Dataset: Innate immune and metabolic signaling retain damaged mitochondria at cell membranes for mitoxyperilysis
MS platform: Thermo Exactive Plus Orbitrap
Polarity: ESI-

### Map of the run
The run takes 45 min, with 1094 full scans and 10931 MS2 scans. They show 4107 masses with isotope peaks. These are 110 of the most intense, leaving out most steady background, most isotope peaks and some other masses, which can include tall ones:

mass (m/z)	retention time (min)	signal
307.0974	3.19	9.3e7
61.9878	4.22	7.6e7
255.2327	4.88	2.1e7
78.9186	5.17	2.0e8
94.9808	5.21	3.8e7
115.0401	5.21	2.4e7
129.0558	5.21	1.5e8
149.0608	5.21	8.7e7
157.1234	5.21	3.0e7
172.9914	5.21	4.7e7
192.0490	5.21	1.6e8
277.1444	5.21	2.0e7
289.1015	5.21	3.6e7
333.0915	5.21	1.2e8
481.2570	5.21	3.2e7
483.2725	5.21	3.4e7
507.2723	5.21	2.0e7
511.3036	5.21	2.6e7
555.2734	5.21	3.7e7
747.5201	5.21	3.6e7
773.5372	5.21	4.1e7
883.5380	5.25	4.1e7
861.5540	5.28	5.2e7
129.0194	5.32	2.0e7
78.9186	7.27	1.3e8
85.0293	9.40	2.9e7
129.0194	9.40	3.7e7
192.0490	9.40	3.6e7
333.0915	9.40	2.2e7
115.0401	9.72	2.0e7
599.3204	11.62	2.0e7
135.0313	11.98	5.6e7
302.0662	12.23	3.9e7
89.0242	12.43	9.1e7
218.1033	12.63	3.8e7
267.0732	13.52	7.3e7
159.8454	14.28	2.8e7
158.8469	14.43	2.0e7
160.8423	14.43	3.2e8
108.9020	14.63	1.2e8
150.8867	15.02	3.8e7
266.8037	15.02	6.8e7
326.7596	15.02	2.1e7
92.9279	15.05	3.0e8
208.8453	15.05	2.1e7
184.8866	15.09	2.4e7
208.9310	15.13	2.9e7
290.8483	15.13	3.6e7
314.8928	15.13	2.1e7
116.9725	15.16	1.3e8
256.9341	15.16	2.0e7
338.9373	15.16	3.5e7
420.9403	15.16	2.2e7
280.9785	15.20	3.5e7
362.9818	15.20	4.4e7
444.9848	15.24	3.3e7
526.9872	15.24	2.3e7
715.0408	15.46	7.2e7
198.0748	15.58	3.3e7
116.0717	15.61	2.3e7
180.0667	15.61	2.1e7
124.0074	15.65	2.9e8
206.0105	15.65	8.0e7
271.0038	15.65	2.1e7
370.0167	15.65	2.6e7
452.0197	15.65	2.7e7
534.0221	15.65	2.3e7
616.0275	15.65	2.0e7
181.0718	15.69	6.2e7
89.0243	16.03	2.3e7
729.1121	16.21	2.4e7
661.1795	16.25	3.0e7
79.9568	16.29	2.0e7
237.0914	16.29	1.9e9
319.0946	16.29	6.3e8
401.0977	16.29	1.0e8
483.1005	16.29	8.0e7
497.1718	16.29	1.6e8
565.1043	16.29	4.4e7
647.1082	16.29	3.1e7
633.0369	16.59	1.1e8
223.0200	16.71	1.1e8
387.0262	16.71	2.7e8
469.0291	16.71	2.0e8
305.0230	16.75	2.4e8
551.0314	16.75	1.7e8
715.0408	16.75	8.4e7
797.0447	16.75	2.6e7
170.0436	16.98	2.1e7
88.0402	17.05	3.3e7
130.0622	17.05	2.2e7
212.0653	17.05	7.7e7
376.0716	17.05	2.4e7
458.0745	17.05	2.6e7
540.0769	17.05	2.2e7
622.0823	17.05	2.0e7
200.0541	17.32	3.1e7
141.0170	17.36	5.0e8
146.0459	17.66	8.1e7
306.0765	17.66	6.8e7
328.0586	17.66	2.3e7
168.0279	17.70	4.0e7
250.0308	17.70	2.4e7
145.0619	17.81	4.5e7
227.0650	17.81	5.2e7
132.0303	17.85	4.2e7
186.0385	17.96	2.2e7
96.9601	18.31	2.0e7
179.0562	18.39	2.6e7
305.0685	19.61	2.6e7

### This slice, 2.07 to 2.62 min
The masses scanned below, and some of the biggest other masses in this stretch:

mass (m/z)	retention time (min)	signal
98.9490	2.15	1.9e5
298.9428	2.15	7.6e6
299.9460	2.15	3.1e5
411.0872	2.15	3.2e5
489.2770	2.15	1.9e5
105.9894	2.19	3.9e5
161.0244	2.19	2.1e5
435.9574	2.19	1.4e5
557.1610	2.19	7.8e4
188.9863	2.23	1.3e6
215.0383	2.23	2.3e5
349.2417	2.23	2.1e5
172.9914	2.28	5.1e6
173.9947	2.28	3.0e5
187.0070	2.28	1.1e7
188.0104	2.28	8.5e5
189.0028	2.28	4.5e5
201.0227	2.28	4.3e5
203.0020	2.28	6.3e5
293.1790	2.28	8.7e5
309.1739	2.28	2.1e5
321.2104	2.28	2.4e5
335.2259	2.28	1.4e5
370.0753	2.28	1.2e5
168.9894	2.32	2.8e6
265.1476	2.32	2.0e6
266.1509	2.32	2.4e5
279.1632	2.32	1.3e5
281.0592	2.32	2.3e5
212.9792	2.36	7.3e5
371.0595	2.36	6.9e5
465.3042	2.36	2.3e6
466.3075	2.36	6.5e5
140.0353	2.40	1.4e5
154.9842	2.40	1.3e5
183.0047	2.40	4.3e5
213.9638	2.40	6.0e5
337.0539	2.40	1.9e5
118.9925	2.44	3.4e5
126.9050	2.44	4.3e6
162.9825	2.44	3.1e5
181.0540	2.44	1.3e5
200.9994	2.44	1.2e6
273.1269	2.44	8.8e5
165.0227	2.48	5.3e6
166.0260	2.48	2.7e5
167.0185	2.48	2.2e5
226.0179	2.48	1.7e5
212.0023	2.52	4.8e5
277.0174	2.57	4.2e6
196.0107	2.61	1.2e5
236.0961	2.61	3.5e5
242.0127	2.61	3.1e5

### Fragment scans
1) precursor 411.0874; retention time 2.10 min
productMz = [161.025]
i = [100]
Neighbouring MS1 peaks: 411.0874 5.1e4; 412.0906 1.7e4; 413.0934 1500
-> Tentatively O=c1oc2ccccc2c(O)c1C(c1ccccc1)c1c(O)c2ccccc2oc1=O (C25H16O6, [M-H]-). Confidence 0.62.
Peaks: 161.025 C9H5O3-
Structure candidates for C25H16O6 [M-H]-, most likely first: 0.62 O=c1oc2ccccc2c(O)c1C(c1ccccc1)c1c(O)c2ccccc2oc1=O; 0.38 something else

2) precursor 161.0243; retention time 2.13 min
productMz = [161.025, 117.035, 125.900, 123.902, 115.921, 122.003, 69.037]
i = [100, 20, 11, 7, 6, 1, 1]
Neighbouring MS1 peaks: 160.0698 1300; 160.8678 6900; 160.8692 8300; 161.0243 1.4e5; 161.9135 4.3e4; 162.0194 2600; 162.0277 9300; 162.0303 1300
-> Comes out with scan 1, whose fragments include this mass, so it may be a piece broken off in the ion source. Going by this scan only: Ion C9H5O3-, likely [M-H]- of C9H6O3; structure open.

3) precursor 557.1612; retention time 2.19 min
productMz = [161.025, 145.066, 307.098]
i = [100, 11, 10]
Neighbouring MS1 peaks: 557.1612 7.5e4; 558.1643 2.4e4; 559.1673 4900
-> Formula candidates: C35H25O7- 0.89. If right, neutral C35H26O7, [M-H]-. If C35H25O7-: fragment formulas: 307.098 C19H15O4-, 161.025 C9H5O3-, 145.066 C10H9O-.

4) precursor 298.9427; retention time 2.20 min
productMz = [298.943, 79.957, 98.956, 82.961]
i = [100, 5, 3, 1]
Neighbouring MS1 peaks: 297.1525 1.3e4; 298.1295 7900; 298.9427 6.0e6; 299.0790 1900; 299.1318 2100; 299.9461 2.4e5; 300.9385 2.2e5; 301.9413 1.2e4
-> Reads as inorganic or metal-containing ion. Confidence 0.80.

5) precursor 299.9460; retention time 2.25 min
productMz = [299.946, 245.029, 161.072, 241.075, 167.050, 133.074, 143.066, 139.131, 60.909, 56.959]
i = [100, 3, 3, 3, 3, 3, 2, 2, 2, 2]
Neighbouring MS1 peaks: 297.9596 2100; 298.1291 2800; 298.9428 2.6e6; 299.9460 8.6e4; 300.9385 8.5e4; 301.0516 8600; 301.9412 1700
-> Reads as inorganic or metal-containing ion. This scan alone may not settle the call. Confidence 0.78.

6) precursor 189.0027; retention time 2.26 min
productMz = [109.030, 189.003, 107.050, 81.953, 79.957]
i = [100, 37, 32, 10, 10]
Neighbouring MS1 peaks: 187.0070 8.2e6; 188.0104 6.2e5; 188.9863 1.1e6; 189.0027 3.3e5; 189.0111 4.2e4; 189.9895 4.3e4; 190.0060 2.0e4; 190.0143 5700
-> Ion C7H6FO3S-, likely [M-H]- of C7H7FO3S; structure open. Confidence 0.81. The spectrum may be mixed.
Peaks: 109.030 C6H5O2- (CHFOS lost); 189.003 C7H6FO3S- precursor
Structure candidates for C7H7FO3S [M-H]-, most likely first: 0.09 1-fluorosulfonyloxy-2-methylbenzene, Cc1ccccc1OS(=O)(=O)F; 0.05 1-fluorosulfonyloxy-4-methylbenzene, Cc1ccc(OS(=O)(=O)F)cc1; 0.04 1-fluorosulfonyloxy-3-methylbenzene, Cc1cccc(OS(=O)(=O)F)c1; 0.82 something else

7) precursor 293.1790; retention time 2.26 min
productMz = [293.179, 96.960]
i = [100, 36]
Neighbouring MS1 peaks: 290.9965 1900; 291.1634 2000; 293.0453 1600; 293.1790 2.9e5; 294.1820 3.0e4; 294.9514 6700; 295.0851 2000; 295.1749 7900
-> Ion C14H29O4S-, likely [M-H]- of C14H30O4S; structure open. Confidence 0.90. Likely class: Organic sulfuric acids and derivatives. This scan alone may not settle the call.
Peaks: 96.960 HO4S-; 293.179 C14H29O4S- precursor
Structure candidates for C14H30O4S [M-H]-, most likely first: 0.16 sodium-tetradecyl-sulfate, CCCCC(CC)CCC(CC(C)C)OS(=O)(=O)O; 0.04 Myristyl sulfate, CCCCCCCCCCCCCCOS(=O)(=O)O; 0.80 something else

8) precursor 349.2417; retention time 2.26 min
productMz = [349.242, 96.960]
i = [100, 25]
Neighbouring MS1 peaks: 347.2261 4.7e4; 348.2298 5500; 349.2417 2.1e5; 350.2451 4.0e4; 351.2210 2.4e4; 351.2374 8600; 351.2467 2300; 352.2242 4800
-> [M-H]- of C18H38O4S; a weak lead is Sulfuric acid, monooctadecyl ester, CCCCCCCCCCCCCCCCCCOS(=O)(=O)O or something close to it. Confidence 0.66. Likely class: Organic sulfuric acids and derivatives.
Peaks: 96.960 HO4S-; 349.242 C18H37O4S- precursor
Structure candidates for C18H38O4S [M-H]-, most likely first: 0.49 Sulfuric acid, monooctadecyl ester, CCCCCCCCCCCCCCCCCCOS(=O)(=O)O; 0.04 16-methylheptadecyl hydrogen sulfate, CC(C)CCCCCCCCCCCCCCCOS(=O)(=O)O; 0.03 octadecan-6-yl hydrogen sulfate, CCCCCCCCCCCCC(CCCCC)OS(=O)(=O)O; 0.03 octadecan-9-yl hydrogen sulfate, CCCCCCCCCC(CCCCCCCC)OS(=O)(=O)O; 0.41 something else

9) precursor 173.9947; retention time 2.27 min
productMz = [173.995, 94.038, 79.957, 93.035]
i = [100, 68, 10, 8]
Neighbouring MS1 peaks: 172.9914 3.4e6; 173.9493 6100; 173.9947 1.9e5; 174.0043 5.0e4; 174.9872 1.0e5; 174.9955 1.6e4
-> Composition C6H5O4S-; not identified further. What was isolated is the M+1 isotope of that ion.

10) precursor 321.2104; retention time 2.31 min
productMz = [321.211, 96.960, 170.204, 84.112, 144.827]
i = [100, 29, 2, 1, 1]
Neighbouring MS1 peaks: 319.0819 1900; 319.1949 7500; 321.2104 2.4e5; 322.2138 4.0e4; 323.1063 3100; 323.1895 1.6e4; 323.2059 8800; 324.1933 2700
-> Ion C16H33O4S-, likely [M-H]- of C16H34O4S; structure open. Confidence 0.71. Likely class: Organic sulfuric acids and derivatives.
Peaks: 96.960 HO4S-; 321.211 C16H33O4S- precursor
Structure candidates for C16H34O4S [M-H]-, most likely first: 0.17 Hexadecyl sulfate, CCCCCCCCCCCCCCCCOS(=O)(=O)O; 0.07 2-hexyldecyl hydrogen sulfate, CCCCCCCCC(CCCCCC)COS(=O)(=O)O; 0.05 hexadecan-2-yl hydrogen sulfate, CCCCCCCCCCCCCCC(C)OS(=O)(=O)O; 0.05 7-methylpentadecyl hydrogen sulfate, CCCCCCCCC(C)CCCCCCOS(=O)(=O)O; 0.05 8-methylpentadecyl hydrogen sulfate, CCCCCCCC(C)CCCCCCCOS(=O)(=O)O; 0.61 something else

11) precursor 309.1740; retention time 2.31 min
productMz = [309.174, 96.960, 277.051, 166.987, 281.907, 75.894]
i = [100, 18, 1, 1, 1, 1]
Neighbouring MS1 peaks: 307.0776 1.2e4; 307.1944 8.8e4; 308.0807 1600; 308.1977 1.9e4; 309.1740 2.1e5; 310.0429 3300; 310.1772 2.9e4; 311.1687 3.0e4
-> Ion C14H29O5S-, likely [M-H]- of C14H30O5S; structure open. This scan alone may not settle the call. Confidence 0.75.
Peaks: 96.960 HO4S-; 309.174 C14H29O5S- precursor

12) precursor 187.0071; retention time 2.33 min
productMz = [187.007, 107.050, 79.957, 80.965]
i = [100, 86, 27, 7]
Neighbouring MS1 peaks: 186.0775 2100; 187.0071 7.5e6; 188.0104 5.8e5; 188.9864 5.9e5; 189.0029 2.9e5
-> Likely p-Cresol sulfate, Cc1ccc(OS(=O)(=O)O)cc1 (C7H8O4S, [M-H]-). Confidence 0.74.
Peaks: 80.965 HO3S-; 107.050 C7H7O- from *Oc1ccc(C)cc1; 187.007 C7H7O4S- precursor
Structure candidates for C7H8O4S [M-H]-, most likely first: 0.74 p-Cresol sulfate, Cc1ccc(OS(=O)(=O)O)cc1; 0.05 o-cresol sulfate, Cc1ccccc1OS(=O)(=O)O; 0.21 something else

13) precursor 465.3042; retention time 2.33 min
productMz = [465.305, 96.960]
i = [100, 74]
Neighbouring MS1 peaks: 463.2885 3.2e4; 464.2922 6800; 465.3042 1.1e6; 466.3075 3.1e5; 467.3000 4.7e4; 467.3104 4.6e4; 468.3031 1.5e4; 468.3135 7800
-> Likely cholesterol sulfate, CC(C)CCCC(C)C1CCC2C3CC=C4CC(OS(=O)(=O)O)CCC4(C)C3CCC12C or a close isomer (C27H46O4S, [M-H]-). This scan alone may not settle the call. Confidence 0.76.
Peaks: 96.960 HO4S-; 465.305 C27H45O4S- precursor
Structure candidates for C27H46O4S [M-H]-, most likely first: 0.37 cholesterol sulfate, CC(C)CCCC(C)C1CCC2C3CC=C4CC(OS(=O)(=O)O)CCC4(C)C3CCC12C; 0.10 CC(CCC(C)(C)C)C1CCC2C3CC=C4CC(OS(=O)(=O)O)CCC4(C)C3CCC12C; 0.07 CC(C)CCCC(C)C1CC2C3CC=C4CC(OS(=O)(=O)O)CCC4(C)C3CCC2(C)C1; 0.04 5a-cholest-7-en-3b-ol sulfate, CC(C)CCCC(C)C1CCC2C3=CCC4CC(OS(=O)(=O)O)CCC4(C)C3CCC21C; 0.04 CCCCCCCCC1CCC2C3CC=C4CC(OS(=O)(=O)O)CCC4(C)C3CCC12C; 0.38 something else

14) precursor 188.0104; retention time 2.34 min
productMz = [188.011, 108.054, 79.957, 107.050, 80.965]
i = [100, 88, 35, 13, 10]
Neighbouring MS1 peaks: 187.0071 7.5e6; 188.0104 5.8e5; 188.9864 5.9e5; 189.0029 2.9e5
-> Composition C7H7O4S-; not identified further. What was isolated is the M+1 isotope of that ion.

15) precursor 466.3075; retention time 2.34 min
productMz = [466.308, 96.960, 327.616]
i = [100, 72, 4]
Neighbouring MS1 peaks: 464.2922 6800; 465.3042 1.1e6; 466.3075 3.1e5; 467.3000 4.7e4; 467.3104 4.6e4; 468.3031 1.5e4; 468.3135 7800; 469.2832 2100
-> Likely cholesterol sulfate, CC(C)CCCC(C)C1CCC2C3CC=C4CC(OS(=O)(=O)O)CCC4(C)C3CCC12C or a close isomer (C27H46O4S, [M-H]-). What was isolated is the M+1 isotope of that ion. Confidence 0.76.

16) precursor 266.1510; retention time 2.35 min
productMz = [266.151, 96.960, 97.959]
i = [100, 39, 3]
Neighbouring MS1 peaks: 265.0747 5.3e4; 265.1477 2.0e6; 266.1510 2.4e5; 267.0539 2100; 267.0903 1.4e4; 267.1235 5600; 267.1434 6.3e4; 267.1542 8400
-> Likely Dodecyl sulfate, CCCCCCCCCCCCOS(=O)(=O)O or a close isomer (C12H26O4S, [M-H]-). What was isolated is the M+1 isotope of that ion. Confidence 0.74.

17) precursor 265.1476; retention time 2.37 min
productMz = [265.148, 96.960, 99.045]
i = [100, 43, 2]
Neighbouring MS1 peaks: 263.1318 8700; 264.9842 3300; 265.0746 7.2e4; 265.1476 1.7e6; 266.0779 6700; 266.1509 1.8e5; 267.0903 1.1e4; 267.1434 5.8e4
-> Likely Dodecyl sulfate, CCCCCCCCCCCCOS(=O)(=O)O or a close isomer (C12H26O4S, [M-H]-). Confidence 0.80. Likely class: Organic sulfuric acids and derivatives.
Peaks: 96.960 HO4S-; 99.045 C5H7O2-; 265.148 C12H25O4S- precursor

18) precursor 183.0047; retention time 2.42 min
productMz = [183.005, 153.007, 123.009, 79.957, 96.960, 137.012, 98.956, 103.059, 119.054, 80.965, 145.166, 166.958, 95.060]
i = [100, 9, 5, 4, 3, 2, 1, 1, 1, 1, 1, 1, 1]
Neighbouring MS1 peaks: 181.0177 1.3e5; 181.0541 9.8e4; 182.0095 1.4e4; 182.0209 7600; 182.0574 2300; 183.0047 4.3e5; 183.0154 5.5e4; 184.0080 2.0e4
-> Ion C6H3N2O5-, likely [M-H]- of C6H4N2O5; structure open.

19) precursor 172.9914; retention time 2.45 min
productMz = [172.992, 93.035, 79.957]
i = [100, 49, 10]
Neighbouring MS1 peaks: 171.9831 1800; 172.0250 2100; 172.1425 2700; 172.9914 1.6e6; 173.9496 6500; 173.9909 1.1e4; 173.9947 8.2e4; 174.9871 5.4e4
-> C6H6O4S, seen as [M-H]-; assigned to Phenylsulfate, O=S(=O)(O)Oc1ccccc1. Confidence 0.91.
Peaks: 93.035 C6H5O- from *Oc1ccccc1; 172.992 C6H5O4S- precursor
Structure candidates for C6H6O4S [M-H]-, most likely first: 0.91 Phenylsulfate, O=S(=O)(O)Oc1ccccc1; 0.09 something else

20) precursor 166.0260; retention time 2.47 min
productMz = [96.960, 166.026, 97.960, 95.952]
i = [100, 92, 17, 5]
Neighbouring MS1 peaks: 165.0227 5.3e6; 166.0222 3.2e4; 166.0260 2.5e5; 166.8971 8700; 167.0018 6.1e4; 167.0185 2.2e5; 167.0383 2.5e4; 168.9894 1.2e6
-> Ion C5H9O4S-, likely [M-H]- of C5H10O4S; structure open. What was isolated is the M+1 isotope of that ion. Confidence 0.93.

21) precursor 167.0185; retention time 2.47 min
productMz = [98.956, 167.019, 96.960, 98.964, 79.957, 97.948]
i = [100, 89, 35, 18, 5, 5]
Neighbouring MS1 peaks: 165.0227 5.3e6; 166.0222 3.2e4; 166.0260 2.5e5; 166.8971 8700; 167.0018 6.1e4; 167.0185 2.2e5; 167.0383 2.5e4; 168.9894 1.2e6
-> Reads as inorganic or metal-containing ion. Confidence 0.80.

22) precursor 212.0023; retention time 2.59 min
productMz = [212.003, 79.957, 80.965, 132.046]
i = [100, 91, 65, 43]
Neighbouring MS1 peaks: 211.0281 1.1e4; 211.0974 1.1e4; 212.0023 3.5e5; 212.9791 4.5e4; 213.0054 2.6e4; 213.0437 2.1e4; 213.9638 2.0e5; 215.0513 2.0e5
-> Tentatively Indoxyl sulfate, O=S(=O)(O)Oc1c[nH]c2ccccc12 (C8H7NO4S, [M-H]-). Confidence 0.64.
Peaks: 80.965 HO3S-; 132.046 C8H6NO- (SO3 lost); 212.003 C8H6NO4S- precursor
Structure candidates for C8H7NO4S [M-H]-, most likely first: 0.64 Indoxyl sulfate, O=S(=O)(O)Oc1c[nH]c2ccccc12; 0.03 O=S(=O)(O)Oc1ccc2[nH]ccc2c1 (in silico); 0.33 something else

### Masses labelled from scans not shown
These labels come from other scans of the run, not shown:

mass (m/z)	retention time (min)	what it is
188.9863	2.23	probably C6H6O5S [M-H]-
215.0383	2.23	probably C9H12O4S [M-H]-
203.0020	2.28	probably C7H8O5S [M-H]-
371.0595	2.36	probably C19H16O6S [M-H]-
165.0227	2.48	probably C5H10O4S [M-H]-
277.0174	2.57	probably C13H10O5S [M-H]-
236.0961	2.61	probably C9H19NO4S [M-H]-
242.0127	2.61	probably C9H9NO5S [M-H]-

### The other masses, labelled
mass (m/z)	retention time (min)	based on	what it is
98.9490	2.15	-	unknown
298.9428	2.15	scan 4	probably an inorganic or metal-containing ion
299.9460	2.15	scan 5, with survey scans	probably an isotope peak of 298.9428
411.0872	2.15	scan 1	tentatively O=c1oc2ccccc2c(O)c1C(c1ccccc1)c1c(O)c2ccccc2oc1=O, C25H16O6 [M-H]-
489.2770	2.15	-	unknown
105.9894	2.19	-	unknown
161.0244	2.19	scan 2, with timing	C9H5O3-, probably an in-source fragment of the molecule that gives 411.0872 (C25H16O6)
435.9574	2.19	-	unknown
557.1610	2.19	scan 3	unknown
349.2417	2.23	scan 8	tentatively Sulfuric acid, monooctadecyl ester or an isomer, C18H38O4S [M-H]-, usually a lab contaminant
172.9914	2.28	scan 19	Phenylsulfate, C6H6O4S [M-H]-
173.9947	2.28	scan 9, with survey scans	probably an isotope peak of 172.9914
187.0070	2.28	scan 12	likely p-Cresol sulfate, C7H8O4S [M-H]-
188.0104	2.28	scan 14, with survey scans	probably an isotope peak of 187.0070
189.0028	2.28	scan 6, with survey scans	probably an isotope peak of 187.0070, and not the ion that its scan alone suggests
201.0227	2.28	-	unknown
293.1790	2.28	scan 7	probably C14H30O4S [M-H]-
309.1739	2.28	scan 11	probably C14H30O5S [M-H]-
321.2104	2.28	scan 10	probably C16H34O4S [M-H]-
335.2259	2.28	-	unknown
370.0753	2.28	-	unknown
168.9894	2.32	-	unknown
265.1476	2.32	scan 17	likely Dodecyl sulfate or an isomer, C12H26O4S [M-H]-, usually a lab contaminant
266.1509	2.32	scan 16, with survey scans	probably an isotope peak of 265.1476
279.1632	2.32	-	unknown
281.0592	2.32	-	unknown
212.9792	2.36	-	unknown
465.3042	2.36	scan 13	likely cholesterol sulfate or an isomer, C27H46O4S [M-H]-
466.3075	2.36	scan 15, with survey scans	probably an isotope peak of 465.3042
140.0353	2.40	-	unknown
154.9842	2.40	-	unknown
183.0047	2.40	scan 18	probably C6H4N2O5 [M-H]-
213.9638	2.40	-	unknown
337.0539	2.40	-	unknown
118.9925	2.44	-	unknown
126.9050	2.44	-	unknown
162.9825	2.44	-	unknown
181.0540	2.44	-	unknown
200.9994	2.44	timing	probably [M+Cl]- of the molecule that gives 165.0227 (C5H10O4S)
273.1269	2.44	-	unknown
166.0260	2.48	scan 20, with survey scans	probably an isotope peak of 165.0227
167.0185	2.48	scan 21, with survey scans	probably an isotope peak of 165.0227
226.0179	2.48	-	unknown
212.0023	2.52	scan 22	tentatively Indoxyl sulfate, C8H7NO4S [M-H]-
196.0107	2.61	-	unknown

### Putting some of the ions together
- At 2.15 min, 2 masses probably come from one molecule, tentatively O=c1oc2ccccc2c(O)c1C(c1ccccc1)c1c(O)c2ccccc2oc1=O (C25H16O6): 411.0872 [M-H]- and 161.0244 fragment.
- At 2.48 min, 2 masses probably come from one molecule, C5H10O4S: 165.0227 [M-H]- and 200.9994 [M+Cl]-.